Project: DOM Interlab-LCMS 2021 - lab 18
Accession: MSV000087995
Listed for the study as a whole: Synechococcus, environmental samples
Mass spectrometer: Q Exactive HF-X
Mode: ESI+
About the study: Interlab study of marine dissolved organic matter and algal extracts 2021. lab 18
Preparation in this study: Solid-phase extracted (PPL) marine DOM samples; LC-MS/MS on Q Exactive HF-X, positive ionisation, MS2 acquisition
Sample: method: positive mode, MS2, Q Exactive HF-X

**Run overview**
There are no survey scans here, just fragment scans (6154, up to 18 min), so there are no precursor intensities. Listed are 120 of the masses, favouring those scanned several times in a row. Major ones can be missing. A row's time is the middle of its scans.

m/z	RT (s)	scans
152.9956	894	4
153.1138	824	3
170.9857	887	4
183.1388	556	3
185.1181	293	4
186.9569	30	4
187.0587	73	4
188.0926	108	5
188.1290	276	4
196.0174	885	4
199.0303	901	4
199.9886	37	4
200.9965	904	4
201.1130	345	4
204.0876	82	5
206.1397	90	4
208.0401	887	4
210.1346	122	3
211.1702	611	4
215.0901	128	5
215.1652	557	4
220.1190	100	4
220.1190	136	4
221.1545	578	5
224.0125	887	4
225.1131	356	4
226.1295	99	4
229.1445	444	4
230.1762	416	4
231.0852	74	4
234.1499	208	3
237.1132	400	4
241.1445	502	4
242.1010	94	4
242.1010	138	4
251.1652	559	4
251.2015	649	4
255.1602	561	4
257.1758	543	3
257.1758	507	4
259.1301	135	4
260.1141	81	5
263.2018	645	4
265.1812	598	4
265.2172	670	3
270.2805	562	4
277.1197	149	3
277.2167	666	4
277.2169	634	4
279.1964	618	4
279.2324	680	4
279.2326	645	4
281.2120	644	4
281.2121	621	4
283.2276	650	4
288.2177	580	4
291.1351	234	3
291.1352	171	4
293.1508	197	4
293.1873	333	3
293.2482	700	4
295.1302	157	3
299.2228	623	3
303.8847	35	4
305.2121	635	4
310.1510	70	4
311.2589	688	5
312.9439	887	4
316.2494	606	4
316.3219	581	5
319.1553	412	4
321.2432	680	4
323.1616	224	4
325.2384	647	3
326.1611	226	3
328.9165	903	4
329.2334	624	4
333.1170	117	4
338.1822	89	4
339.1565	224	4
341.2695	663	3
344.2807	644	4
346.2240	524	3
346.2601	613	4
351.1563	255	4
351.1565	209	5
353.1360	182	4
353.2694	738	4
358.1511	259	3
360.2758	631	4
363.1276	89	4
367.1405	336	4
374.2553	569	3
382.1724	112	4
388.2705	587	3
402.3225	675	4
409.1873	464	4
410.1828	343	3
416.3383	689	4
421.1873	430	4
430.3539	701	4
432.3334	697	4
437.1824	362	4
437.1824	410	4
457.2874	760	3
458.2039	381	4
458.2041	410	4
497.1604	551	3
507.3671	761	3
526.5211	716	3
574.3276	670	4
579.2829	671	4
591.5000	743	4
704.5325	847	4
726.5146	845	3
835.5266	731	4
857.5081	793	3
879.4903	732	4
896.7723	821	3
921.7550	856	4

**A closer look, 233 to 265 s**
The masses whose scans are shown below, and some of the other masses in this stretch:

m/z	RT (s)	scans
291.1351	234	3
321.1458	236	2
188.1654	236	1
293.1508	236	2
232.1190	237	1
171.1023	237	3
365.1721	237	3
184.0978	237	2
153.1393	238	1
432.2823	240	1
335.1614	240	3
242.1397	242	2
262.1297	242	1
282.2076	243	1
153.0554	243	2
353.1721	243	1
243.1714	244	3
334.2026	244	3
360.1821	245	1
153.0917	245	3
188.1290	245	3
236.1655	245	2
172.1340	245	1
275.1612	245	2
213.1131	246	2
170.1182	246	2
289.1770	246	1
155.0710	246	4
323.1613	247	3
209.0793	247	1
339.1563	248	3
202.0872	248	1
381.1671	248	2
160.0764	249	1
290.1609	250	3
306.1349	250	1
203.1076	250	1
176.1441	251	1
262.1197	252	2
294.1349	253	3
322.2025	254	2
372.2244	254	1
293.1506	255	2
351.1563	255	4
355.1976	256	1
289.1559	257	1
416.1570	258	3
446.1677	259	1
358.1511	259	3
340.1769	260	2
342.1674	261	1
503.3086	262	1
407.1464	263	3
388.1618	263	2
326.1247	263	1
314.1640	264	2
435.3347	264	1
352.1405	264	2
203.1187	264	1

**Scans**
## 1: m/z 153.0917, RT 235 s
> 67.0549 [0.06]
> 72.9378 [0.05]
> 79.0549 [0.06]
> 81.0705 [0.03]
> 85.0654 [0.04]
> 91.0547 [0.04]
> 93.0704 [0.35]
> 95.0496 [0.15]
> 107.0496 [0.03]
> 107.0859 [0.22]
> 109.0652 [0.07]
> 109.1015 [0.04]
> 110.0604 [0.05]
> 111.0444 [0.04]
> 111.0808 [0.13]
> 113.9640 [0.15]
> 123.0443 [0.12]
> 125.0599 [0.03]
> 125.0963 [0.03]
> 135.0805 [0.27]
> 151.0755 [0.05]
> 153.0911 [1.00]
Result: Composition C9H13O2+; not identified further. (p = 0.99).
Fragment ions:
  m/z 153.0911 C9H13O2+ (precursor)
  m/z 135.0805 C9H11O+
  m/z 125.0963 C8H13O+
  m/z 125.0599 C7H9O2+
  m/z 123.0443 C7H7O2+
  m/z 111.0808 C7H11O+
  m/z 111.0444 C6H7O2+
  m/z 109.1015 C8H13+
  m/z 109.0652 C7H9O+
  m/z 107.0859 C8H11+
  m/z 107.0496 C7H7O+
  m/z 95.0496 C6H7O+
  m/z 93.0704 C7H9+
  m/z 91.0547 C7H7+
  m/z 85.0654 C5H9O+
  m/z 81.0705 C6H9+
  m/z 79.0549 C6H7+
  m/z 67.0549 C5H7+

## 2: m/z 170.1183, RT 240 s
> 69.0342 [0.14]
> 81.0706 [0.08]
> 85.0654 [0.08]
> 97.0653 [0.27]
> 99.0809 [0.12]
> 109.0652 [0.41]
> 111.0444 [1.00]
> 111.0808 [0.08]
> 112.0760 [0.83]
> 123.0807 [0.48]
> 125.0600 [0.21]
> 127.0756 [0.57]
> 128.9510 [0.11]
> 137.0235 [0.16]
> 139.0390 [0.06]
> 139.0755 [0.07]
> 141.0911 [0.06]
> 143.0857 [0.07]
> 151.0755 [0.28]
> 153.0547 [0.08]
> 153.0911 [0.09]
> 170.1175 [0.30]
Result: Composition C9H16NO2+; not identified further. (p = 1.00).
Fragment ions:
  m/z 170.1175 C9H16NO2+ (precursor)
  m/z 153.0911 C9H13O2+
  m/z 141.0911 C8H13O2+
  m/z 139.0755 C8H11O2+
  m/z 127.0756 C7H11O2+
  m/z 125.0600 C7H9O2+
  m/z 123.0807 C8H11O+
  m/z 112.0760 C6H10NO+
  m/z 111.0808 C7H11O+
  m/z 111.0444 C6H7O2+
  m/z 109.0652 C7H9O+
  m/z 99.0809 C6H11O+
  m/z 97.0653 C6H9O+
  m/z 85.0654 C5H9O+
  m/z 81.0706 C6H9+
  m/z 69.0342 C4H5O+

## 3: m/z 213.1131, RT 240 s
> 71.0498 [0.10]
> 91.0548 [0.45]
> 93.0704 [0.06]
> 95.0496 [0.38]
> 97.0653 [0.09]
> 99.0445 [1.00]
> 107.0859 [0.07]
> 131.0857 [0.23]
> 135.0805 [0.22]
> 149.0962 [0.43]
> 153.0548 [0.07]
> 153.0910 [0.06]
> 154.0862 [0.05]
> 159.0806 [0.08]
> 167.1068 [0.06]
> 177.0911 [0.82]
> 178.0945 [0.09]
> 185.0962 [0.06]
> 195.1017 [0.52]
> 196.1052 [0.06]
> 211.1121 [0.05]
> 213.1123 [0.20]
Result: Composition C11H17O4+; not identified further. (p = 1.00).
Fragment ions:
  m/z 213.1123 C11H17O4+ (precursor)
  m/z 195.1017 C11H15O3+
  m/z 177.0911 C11H13O2+
  m/z 167.1068 C10H15O2+
  m/z 159.0806 C11H11O+
  m/z 153.0910 C9H13O2+
  m/z 153.0548 C8H9O3+
  m/z 149.0962 C10H13O+
  m/z 135.0805 C9H11O+
  m/z 131.0857 C10H11+
  m/z 107.0859 C8H11+
  m/z 99.0445 C5H7O2+
  m/z 97.0653 C6H9O+
  m/z 95.0496 C6H7O+
  m/z 93.0704 C7H9+
  m/z 91.0548 C7H7+
  m/z 71.0498 C4H7O+

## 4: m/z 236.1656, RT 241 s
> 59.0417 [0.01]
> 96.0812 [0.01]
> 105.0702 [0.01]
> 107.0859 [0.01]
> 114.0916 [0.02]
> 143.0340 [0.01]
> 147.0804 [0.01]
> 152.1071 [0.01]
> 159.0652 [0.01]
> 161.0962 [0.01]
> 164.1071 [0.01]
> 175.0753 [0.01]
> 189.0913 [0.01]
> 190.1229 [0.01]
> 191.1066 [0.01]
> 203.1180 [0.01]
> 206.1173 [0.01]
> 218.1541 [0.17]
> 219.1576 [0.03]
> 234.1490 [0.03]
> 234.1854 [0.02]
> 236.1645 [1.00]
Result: Ion C14H22NO2+, likely [M+H]+ of C14H21NO2; structure open. (p = 0.95).
Fragment ions:
  m/z 236.1645 C14H22NO2+ (precursor)
  m/z 218.1541 C14H20NO+
  m/z 206.1173 C12H16NO2+
  m/z 191.1066 C12H15O2+
  m/z 190.1229 C12H16NO+
  m/z 164.1071 C10H14NO+
  m/z 161.0962 C11H13O+
  m/z 152.1071 C9H14NO+
  m/z 147.0804 C10H11O+
  m/z 114.0916 C6H12NO+
  m/z 107.0859 C8H11+
  m/z 105.0702 C8H9+
  m/z 96.0812 C6H10N+

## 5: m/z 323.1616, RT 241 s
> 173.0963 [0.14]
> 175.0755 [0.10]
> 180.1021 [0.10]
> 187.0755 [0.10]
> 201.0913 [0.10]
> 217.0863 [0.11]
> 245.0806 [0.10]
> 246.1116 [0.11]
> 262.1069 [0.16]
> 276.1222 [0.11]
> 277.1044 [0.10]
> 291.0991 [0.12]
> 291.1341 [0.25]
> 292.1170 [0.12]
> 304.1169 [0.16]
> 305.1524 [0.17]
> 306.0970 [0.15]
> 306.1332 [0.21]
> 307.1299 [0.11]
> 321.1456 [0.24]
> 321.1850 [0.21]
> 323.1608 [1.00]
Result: Ion C16H23N2O5+, likely [M+NH4]+ of C16H19NO5; structure open. (p = 0.83).
Fragment ions:
  m/z 323.1608 C16H23N2O5+ (precursor)
  m/z 307.1299 C15H19N2O5+
  m/z 306.1332 C16H20NO5+
  m/z 292.1170 C15H18NO5+
  m/z 291.1341 C15H19N2O4+
  m/z 276.1222 C15H18NO4+
  m/z 262.1069 C14H16NO4+
  m/z 246.1116 C14H16NO3+
  m/z 245.0806 C14H13O4+
  m/z 217.0863 C13H13O3+
  m/z 201.0913 C13H13O2+
  m/z 187.0755 C12H11O2+
  m/z 180.1021 C10H14NO2+
  m/z 175.0755 C11H11O2+
  m/z 173.0963 C12H13O+

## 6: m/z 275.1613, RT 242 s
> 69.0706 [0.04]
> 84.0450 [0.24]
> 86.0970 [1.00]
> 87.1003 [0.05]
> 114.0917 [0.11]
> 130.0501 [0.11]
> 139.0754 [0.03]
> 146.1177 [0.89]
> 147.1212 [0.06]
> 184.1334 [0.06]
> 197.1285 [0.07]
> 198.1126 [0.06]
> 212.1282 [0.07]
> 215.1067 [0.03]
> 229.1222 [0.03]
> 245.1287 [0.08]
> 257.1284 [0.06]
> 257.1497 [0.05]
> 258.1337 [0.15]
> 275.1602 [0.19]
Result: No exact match. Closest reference: gamma-Glutamylleucine, CC(C)CC(N=C(O)CCC(N)C(=O)O)C(=O)O ([M+H]+ 261.1445), shifted by +14.0157 (+CH2). That gives C12H22N2O5 ([M+H]+). Suggests one more CH2 (methylated form or homolog). Treat the relationship as a lead only.
Fragment ions:
  m/z 275.1602 C12H23N2O5+ (precursor)
  m/z 258.1337 C12H20NO5+
  m/z 257.1497 C12H21N2O4+
  m/z 212.1282 C11H18NO3+
  m/z 198.1126 C10H16NO3+
  m/z 184.1334 C10H18NO2+
  m/z 146.1177 C7H16NO2+
  m/z 130.0501 C5H8NO3+
  m/z 86.0970 C5H12N+
  m/z 84.0450 C4H6NO+

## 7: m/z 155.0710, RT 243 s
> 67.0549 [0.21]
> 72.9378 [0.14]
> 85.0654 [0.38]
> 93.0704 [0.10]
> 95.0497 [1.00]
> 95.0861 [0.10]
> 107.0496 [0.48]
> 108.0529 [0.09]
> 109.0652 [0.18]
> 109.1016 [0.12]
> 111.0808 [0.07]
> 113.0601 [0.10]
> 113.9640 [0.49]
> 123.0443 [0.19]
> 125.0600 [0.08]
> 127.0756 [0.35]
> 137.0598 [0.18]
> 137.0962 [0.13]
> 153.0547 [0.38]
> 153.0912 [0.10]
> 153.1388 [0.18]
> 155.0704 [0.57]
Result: Composition C8H11O3+; not identified further. (p = 1.00).
Fragment ions:
  m/z 155.0704 C8H11O3+ (precursor)
  m/z 137.0598 C8H9O2+
  m/z 127.0756 C7H11O2+
  m/z 125.0600 C7H9O2+
  m/z 123.0443 C7H7O2+
  m/z 113.0601 C6H9O2+
  m/z 111.0808 C7H11O+
  m/z 109.0652 C7H9O+
  m/z 107.0496 C7H7O+
  m/z 95.0497 C6H7O+
  m/z 93.0704 C7H9+
  m/z 85.0654 C5H9O+
  m/z 67.0549 C5H7+

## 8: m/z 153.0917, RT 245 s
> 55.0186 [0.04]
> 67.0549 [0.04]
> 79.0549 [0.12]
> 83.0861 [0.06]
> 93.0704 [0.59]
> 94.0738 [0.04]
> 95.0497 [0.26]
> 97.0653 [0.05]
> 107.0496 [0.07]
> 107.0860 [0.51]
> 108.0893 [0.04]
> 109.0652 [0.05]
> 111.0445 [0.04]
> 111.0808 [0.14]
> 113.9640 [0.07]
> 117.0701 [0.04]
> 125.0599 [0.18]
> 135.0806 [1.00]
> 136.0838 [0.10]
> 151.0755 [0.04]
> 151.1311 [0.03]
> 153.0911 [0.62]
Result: Composition C9H13O2+; not identified further. Possibly formed in the source. (p = 1.00).
Fragment ions:
  m/z 153.0911 C9H13O2+ (precursor)
  m/z 135.0806 C9H11O+
  m/z 125.0599 C7H9O2+
  m/z 117.0701 C9H9+
  m/z 111.0808 C7H11O+
  m/z 111.0445 C6H7O2+
  m/z 109.0652 C7H9O+
  m/z 107.0860 C8H11+
  m/z 107.0496 C7H7O+
  m/z 97.0653 C6H9O+
  m/z 95.0497 C6H7O+
  m/z 93.0704 C7H9+
  m/z 83.0861 C6H11+
  m/z 79.0549 C6H7+

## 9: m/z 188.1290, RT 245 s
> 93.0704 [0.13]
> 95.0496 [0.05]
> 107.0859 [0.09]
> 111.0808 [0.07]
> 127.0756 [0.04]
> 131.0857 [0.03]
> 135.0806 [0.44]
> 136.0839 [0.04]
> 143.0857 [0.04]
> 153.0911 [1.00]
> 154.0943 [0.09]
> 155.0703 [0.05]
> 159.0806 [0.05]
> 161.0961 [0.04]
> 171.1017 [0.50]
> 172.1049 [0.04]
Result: Ion C9H18NO3+, likely [M+NH4]+ of C9H14O3; structure open. (p = 0.94). Likely class: Lactones.
Ranked candidates for C9H14O3 [M+NH4]+:
  22% 5-(4-oxopentyl)oxolan-2-one, CC(=O)CCCC1CCC(=O)O1
  4% 6-(3-oxobutyl)oxan-2-one, CC(=O)CCC1CCCC(=O)O1
  74% none of these
Fragment ions:
  m/z 171.1017 C9H15O3+
  m/z 153.0911 C9H13O2+
  m/z 135.0806 C9H11O+
  m/z 111.0808 C7H11O+
  m/z 107.0859 C8H11+
  m/z 95.0496 C6H7O+
  m/z 93.0704 C7H9+

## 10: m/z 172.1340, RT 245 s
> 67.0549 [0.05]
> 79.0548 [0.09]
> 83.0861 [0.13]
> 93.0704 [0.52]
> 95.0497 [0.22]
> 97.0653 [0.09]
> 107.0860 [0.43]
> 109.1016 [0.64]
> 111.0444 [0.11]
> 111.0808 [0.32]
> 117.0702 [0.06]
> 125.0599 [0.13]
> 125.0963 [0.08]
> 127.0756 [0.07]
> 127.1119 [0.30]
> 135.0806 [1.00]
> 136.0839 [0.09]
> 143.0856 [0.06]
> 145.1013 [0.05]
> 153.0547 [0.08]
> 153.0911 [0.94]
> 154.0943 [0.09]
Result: Ion C9H18NO2+, likely [M+NH4]+ of C9H14O2; structure open. (p = 0.97).
Fragment ions:
  m/z 127.1119 C8H15O+
  m/z 127.0756 C7H11O2+
  m/z 125.0963 C8H13O+
  m/z 111.0808 C7H11O+
  m/z 109.1016 C8H13+
  m/z 107.0860 C8H11+
  m/z 97.0653 C6H9O+
  m/z 95.0497 C6H7O+
  m/z 93.0704 C7H9+
  m/z 83.0861 C6H11+
  m/z 79.0548 C6H7+
  m/z 67.0549 C5H7+

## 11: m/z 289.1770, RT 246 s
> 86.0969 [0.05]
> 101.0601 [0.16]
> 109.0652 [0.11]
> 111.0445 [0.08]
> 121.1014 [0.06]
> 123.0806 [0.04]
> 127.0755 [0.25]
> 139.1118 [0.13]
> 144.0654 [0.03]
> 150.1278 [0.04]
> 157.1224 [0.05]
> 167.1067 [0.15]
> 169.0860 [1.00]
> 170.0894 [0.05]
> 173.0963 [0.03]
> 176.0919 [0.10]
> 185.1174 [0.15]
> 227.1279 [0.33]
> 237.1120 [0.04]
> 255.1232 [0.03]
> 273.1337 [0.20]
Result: Best ion formula, uncertain: C13H25N2O5+. (p = 0.72).
Fragment ions:
  m/z 227.1279 C12H19O4+
  m/z 185.1174 C10H17O3+
  m/z 176.0919 C7H14NO4+
  m/z 169.0860 C9H13O3+
  m/z 167.1067 C10H15O2+
  m/z 157.1224 C9H17O2+
  m/z 139.1118 C9H15O+
  m/z 127.0755 C7H11O2+
  m/z 123.0806 C8H11O+
  m/z 111.0445 C6H7O2+
  m/z 109.0652 C7H9O+
  m/z 101.0601 C5H9O2+
  m/z 86.0969 C5H12N+

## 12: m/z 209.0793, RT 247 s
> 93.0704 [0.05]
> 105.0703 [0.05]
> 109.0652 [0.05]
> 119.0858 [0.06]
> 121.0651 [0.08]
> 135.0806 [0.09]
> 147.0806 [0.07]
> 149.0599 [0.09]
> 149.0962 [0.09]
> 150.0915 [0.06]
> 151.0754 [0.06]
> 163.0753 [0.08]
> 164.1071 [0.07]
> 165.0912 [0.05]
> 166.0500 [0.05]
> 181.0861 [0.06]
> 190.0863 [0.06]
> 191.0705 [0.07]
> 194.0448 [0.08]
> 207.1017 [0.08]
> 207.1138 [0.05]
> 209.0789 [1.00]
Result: Composition C9H14NaO4+; not identified further. Another ion of the same compound would help confirm this.

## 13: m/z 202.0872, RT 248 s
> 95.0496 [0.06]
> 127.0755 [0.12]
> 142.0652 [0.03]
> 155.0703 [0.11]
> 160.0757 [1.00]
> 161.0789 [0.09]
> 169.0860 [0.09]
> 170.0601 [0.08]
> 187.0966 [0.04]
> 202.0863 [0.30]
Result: Best ion formula, uncertain: C12H12NO2+. (p = 0.82).
Fragment ions:
  m/z 202.0863 C12H12NO2+ (precursor)
  m/z 170.0601 C11H8NO+
  m/z 160.0757 C10H10NO+
  m/z 95.0496 C6H7O+

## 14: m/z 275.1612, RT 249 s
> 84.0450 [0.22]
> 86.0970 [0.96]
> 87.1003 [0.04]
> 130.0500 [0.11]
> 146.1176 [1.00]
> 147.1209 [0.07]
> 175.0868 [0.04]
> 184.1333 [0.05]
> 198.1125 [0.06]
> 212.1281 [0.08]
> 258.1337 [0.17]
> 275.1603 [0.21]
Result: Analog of gamma-Glutamylleucine (CC(C)CC(N=C(O)CCC(N)C(=O)O)C(=O)O); mass difference +14.0157, +CH2. Formula C12H22N2O5, [M+H]+. Probably one more CH2 (methylated form or homolog); the site is not known. Treat the relationship as a lead only.
Fragment ions:
  m/z 275.1603 C12H23N2O5+ (precursor)
  m/z 258.1337 C12H20NO5+
  m/z 212.1281 C11H18NO3+
  m/z 198.1125 C10H16NO3+
  m/z 184.1333 C10H18NO2+
  m/z 146.1176 C7H16NO2+
  m/z 130.0500 C5H8NO3+
  m/z 86.0970 C5H12N+
  m/z 84.0450 C4H6NO+

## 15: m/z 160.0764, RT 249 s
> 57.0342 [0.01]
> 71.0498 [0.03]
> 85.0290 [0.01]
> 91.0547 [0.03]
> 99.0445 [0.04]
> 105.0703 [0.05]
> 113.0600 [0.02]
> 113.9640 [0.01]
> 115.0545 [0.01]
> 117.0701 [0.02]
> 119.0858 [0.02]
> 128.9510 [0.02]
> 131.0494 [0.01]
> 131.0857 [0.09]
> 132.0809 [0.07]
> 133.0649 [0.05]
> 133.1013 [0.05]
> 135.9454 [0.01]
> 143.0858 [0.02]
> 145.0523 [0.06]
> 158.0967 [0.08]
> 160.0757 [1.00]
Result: Ion C10H10NO+, likely [M+H]+ of C10H9NO; structure open. (p = 0.76).
Fragment ions:
  m/z 160.0757 C10H10NO+ (precursor)
  m/z 145.0523 C9H7NO+•
  m/z 133.0649 C9H9O+
  m/z 132.0809 C9H10N+
  m/z 131.0494 C9H7O+
  m/z 117.0701 C9H9+
  m/z 115.0545 C9H7+
  m/z 105.0703 C8H9+
  m/z 91.0547 C7H7+
  m/z 71.0498 C4H7O+
  m/z 57.0342 C3H5O+

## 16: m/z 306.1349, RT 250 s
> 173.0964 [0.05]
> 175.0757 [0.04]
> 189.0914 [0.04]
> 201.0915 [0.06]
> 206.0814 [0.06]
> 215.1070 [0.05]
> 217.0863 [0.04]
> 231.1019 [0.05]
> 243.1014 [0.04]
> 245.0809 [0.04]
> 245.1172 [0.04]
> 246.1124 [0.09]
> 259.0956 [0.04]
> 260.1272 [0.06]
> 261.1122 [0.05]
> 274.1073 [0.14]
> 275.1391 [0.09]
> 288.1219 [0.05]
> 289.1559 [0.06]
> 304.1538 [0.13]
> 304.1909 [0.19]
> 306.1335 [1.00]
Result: Comes out with scan 5, and the two masses fit one molecule, C16H19NO5, as [M+NH4]+ there and [M+H]+ here. Without that clue: Losses from the precursor: CH4O to 274.1073, CH3NO to 261.1122, C2H4O2 to 246.1124, C2H5NO2 to 231.1019.

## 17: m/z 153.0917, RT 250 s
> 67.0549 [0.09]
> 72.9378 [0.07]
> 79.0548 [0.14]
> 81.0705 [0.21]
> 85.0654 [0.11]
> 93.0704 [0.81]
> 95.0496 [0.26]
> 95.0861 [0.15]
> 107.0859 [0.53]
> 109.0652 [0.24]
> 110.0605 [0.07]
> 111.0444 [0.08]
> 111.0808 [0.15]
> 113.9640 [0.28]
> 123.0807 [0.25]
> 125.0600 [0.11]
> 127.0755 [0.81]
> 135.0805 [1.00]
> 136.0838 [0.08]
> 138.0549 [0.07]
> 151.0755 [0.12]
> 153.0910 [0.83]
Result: Composition C9H13O2+; not identified further. (p = 1.00).
Fragment ions:
  m/z 153.0910 C9H13O2+ (precursor)
  m/z 135.0805 C9H11O+
  m/z 127.0755 C7H11O2+
  m/z 125.0600 C7H9O2+
  m/z 123.0807 C8H11O+
  m/z 111.0808 C7H11O+
  m/z 111.0444 C6H7O2+
  m/z 109.0652 C7H9O+
  m/z 107.0859 C8H11+
  m/z 95.0861 C7H11+
  m/z 95.0496 C6H7O+
  m/z 93.0704 C7H9+
  m/z 85.0654 C5H9O+
  m/z 81.0705 C6H9+
  m/z 79.0548 C6H7+
  m/z 67.0549 C5H7+

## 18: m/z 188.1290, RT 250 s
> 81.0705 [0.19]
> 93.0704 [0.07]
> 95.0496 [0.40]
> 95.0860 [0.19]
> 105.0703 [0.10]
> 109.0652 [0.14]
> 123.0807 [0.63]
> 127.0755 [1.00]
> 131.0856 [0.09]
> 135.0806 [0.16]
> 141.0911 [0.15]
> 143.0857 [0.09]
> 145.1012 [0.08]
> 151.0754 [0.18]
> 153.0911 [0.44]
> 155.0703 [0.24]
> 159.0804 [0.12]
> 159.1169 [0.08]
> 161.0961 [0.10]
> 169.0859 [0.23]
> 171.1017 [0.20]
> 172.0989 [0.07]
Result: Ion C9H18NO3+, likely [M+NH4]+ of C9H14O3; structure open. (p = 0.98).
Fragment ions:
  m/z 171.1017 C9H15O3+
  m/z 153.0911 C9H13O2+
  m/z 141.0911 C8H13O2+
  m/z 135.0806 C9H11O+
  m/z 127.0755 C7H11O2+
  m/z 123.0807 C8H11O+
  m/z 109.0652 C7H9O+
  m/z 105.0703 C8H9+
  m/z 95.0860 C7H11+
  m/z 95.0496 C6H7O+
  m/z 93.0704 C7H9+
  m/z 81.0705 C6H9+

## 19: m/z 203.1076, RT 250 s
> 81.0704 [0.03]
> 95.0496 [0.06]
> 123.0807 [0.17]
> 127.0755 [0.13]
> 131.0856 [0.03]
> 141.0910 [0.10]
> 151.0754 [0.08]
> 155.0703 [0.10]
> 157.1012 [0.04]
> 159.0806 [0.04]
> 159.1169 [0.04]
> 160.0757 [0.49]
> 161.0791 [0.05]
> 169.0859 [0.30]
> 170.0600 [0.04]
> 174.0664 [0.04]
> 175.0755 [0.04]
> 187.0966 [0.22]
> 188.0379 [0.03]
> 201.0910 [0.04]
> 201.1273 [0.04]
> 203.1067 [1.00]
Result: Best ion formula, uncertain: C13H15O2+. The call may need more than this one scan.

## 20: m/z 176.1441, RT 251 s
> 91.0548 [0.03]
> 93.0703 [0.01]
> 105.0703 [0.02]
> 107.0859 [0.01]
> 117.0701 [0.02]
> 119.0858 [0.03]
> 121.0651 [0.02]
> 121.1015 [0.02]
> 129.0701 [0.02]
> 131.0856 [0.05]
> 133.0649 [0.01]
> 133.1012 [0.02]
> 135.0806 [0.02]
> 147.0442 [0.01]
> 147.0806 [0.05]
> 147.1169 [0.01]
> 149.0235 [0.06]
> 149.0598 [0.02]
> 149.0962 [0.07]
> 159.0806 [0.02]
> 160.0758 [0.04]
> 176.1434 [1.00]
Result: Losses from the precursor: C2H7N to 131.0856, C3H9N to 117.0701. By mass alone: 147.1169 C11H15+, 133.1012 C10H13+, 131.0856 C10H11+, 119.0858 C9H11+, 117.0701 C9H9+, 107.0859 C8H11+, 105.0703 C8H9+, 93.0703 C7H9+, 91.0548 C7H7+.

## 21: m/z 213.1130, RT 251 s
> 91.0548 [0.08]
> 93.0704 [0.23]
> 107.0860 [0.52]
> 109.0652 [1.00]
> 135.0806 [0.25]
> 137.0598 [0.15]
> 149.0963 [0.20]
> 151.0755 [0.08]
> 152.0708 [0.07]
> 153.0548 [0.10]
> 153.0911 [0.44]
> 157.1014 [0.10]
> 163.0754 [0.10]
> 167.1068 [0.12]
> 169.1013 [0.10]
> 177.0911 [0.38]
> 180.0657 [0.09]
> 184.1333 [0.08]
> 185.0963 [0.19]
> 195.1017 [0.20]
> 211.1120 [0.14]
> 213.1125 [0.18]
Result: Composition C11H17O4+; not identified further. (p = 1.00).
Fragment ions:
  m/z 213.1125 C11H17O4+ (precursor)
  m/z 195.1017 C11H15O3+
  m/z 177.0911 C11H13O2+
  m/z 167.1068 C10H15O2+
  m/z 163.0754 C10H11O2+
  m/z 153.0911 C9H13O2+
  m/z 153.0548 C8H9O3+
  m/z 151.0755 C9H11O2+
  m/z 149.0963 C10H13O+
  m/z 137.0598 C8H9O2+
  m/z 135.0806 C9H11O+
  m/z 109.0652 C7H9O+
  m/z 107.0860 C8H11+
  m/z 93.0704 C7H9+
  m/z 91.0548 C7H7+

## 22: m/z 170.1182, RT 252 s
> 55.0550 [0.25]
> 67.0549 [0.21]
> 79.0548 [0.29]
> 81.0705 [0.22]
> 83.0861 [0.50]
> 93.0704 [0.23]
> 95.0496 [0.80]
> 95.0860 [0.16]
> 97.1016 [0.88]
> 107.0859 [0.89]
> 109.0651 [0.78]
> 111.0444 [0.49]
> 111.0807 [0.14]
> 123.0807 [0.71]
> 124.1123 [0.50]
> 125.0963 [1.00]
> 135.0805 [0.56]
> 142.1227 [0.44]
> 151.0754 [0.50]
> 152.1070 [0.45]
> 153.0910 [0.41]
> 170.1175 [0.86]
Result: Composition C9H16NO2+; not identified further. (p = 1.00).
Fragment ions:
  m/z 170.1175 C9H16NO2+ (precursor)
  m/z 153.0910 C9H13O2+
  m/z 152.1070 C9H14NO+
  m/z 142.1227 C8H16NO+
  m/z 135.0805 C9H11O+
  m/z 125.0963 C8H13O+
  m/z 124.1123 C8H14N+
  m/z 123.0807 C8H11O+
  m/z 111.0807 C7H11O+
  m/z 111.0444 C6H7O2+
  m/z 109.0651 C7H9O+
  m/z 107.0859 C8H11+
  m/z 97.1016 C7H13+
  m/z 95.0860 C7H11+
  m/z 95.0496 C6H7O+
  m/z 93.0704 C7H9+
  m/z 83.0861 C6H11+
  m/z 81.0705 C6H9+
  m/z 79.0548 C6H7+
  m/z 67.0549 C5H7+
  m/z 55.0550 C4H7+

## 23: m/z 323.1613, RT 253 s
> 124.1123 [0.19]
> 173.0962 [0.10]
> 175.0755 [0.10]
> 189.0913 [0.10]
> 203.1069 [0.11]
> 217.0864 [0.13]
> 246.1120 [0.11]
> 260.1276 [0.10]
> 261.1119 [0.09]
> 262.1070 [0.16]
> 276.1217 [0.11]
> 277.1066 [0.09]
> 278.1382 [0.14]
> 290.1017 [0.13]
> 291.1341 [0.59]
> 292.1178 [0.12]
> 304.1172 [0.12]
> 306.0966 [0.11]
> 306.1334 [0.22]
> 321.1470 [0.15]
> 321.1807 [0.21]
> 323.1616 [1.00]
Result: Ion C16H23N2O5+, likely [M+NH4]+ of C16H19NO5; structure open. (p = 0.81).
Fragment ions:
  m/z 323.1616 C16H23N2O5+ (precursor)
  m/z 306.1334 C16H20NO5+
  m/z 292.1178 C15H18NO5+
  m/z 291.1341 C15H19N2O4+
  m/z 278.1382 C15H20NO4+
  m/z 277.1066 C15H17O5+
  m/z 262.1070 C14H16NO4+
  m/z 261.1119 C15H17O4+
  m/z 260.1276 C15H18NO3+
  m/z 246.1120 C14H16NO3+
  m/z 217.0864 C13H13O3+
  m/z 203.1069 C13H15O2+
  m/z 189.0913 C12H13O2+
  m/z 175.0755 C11H11O2+
  m/z 173.0962 C12H13O+
  m/z 124.1123 C8H14N+

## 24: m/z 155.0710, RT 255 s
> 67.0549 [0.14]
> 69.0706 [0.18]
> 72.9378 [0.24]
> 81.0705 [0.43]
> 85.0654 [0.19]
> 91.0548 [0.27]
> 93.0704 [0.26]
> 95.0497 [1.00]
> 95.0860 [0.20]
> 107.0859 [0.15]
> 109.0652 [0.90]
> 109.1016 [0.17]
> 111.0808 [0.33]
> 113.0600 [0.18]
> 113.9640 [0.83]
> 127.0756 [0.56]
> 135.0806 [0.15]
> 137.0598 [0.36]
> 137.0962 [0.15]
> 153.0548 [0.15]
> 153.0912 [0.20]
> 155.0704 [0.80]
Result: Composition C8H11O3+; not identified further. (p = 0.99).
Fragment ions:
  m/z 155.0704 C8H11O3+ (precursor)
  m/z 137.0598 C8H9O2+
  m/z 127.0756 C7H11O2+
  m/z 113.0600 C6H9O2+
  m/z 111.0808 C7H11O+
  m/z 109.0652 C7H9O+
  m/z 95.0497 C6H7O+
  m/z 93.0704 C7H9+
  m/z 91.0548 C7H7+
  m/z 85.0654 C5H9O+
  m/z 81.0705 C6H9+
  m/z 69.0706 C5H9+
  m/z 67.0549 C5H7+

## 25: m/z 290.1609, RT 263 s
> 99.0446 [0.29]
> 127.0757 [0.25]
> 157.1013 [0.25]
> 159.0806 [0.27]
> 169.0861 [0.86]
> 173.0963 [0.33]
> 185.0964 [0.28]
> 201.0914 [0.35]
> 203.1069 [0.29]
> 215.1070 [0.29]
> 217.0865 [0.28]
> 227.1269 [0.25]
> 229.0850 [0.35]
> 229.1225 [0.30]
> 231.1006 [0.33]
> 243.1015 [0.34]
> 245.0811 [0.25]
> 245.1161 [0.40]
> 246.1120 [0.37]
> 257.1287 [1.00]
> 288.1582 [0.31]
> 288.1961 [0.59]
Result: Composition C13H24NO6+; not identified further. This scan alone may not settle the call.

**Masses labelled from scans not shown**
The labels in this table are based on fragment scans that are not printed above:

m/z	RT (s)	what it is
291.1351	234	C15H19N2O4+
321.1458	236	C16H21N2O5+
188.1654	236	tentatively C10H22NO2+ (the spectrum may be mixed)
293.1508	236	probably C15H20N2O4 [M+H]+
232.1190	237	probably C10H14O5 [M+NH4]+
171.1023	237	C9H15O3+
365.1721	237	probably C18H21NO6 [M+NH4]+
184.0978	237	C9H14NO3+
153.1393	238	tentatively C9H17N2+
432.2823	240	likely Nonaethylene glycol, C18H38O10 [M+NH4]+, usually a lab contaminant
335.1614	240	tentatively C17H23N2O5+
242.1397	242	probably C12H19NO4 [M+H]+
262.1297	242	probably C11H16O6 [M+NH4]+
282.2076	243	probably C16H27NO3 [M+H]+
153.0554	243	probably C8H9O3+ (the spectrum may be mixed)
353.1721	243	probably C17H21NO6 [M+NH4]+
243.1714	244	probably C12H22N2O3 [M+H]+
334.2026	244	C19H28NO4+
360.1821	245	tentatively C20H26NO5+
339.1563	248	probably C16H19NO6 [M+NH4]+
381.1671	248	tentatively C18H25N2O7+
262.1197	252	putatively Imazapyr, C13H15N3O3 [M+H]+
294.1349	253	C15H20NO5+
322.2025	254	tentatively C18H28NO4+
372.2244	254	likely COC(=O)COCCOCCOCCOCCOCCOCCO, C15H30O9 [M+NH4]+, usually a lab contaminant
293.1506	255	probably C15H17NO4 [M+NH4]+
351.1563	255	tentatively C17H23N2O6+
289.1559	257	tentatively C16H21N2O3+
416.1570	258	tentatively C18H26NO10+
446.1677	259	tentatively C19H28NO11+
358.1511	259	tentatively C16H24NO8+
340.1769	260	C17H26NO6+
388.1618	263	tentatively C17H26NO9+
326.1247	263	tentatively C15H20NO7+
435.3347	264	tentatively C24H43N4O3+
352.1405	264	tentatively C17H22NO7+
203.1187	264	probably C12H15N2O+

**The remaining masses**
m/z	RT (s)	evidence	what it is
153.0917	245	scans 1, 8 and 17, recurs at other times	C9H13O2+ (perhaps background, or a peak's tail)
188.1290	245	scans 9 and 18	probably C9H14O3 [M+NH4]+
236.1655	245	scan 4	probably C14H21NO2 [M+H]+
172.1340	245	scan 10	probably C9H14O2 [M+NH4]+
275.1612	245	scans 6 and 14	probably C12H22N2O5 [M+H]+
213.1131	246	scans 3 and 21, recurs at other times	C11H17O4+ (perhaps background, or a peak's tail)
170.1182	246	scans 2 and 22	C9H16NO2+
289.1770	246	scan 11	tentatively C13H25N2O5+
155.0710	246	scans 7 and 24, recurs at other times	C8H11O3+ (perhaps background, or a peak's tail)
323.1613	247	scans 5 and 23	probably C16H19NO5 [M+NH4]+
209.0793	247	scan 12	probably C9H14NaO4+
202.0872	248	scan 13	tentatively C12H12NO2+
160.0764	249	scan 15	probably C10H9NO [M+H]+
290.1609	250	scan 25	probably C13H24NO6+
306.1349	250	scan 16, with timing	probably [M+H]+ of the molecule that gives 323.1613 (C16H19NO5)
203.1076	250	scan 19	tentatively C13H15O2+
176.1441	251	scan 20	unknown
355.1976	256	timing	probably [M+H]+ of the molecule that gives 372.2244 (likely COC(=O)COCCOCCOCCOCCOCCOCCO), usually a lab contaminant
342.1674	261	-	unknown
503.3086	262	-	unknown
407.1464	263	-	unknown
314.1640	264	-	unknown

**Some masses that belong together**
- At 247 s, 2 masses probably come from one molecule, C16H19NO5: 323.1613 [M+NH4]+ and 306.1349 [M+H]+.
- At 254 s, 2 masses probably come from one molecule, likely COC(=O)COCCOCCOCCOCCOCCOCCO (C15H30O9), usually a lab contaminant: 372.2244 [M+NH4]+ and 355.1976 [M+H]+.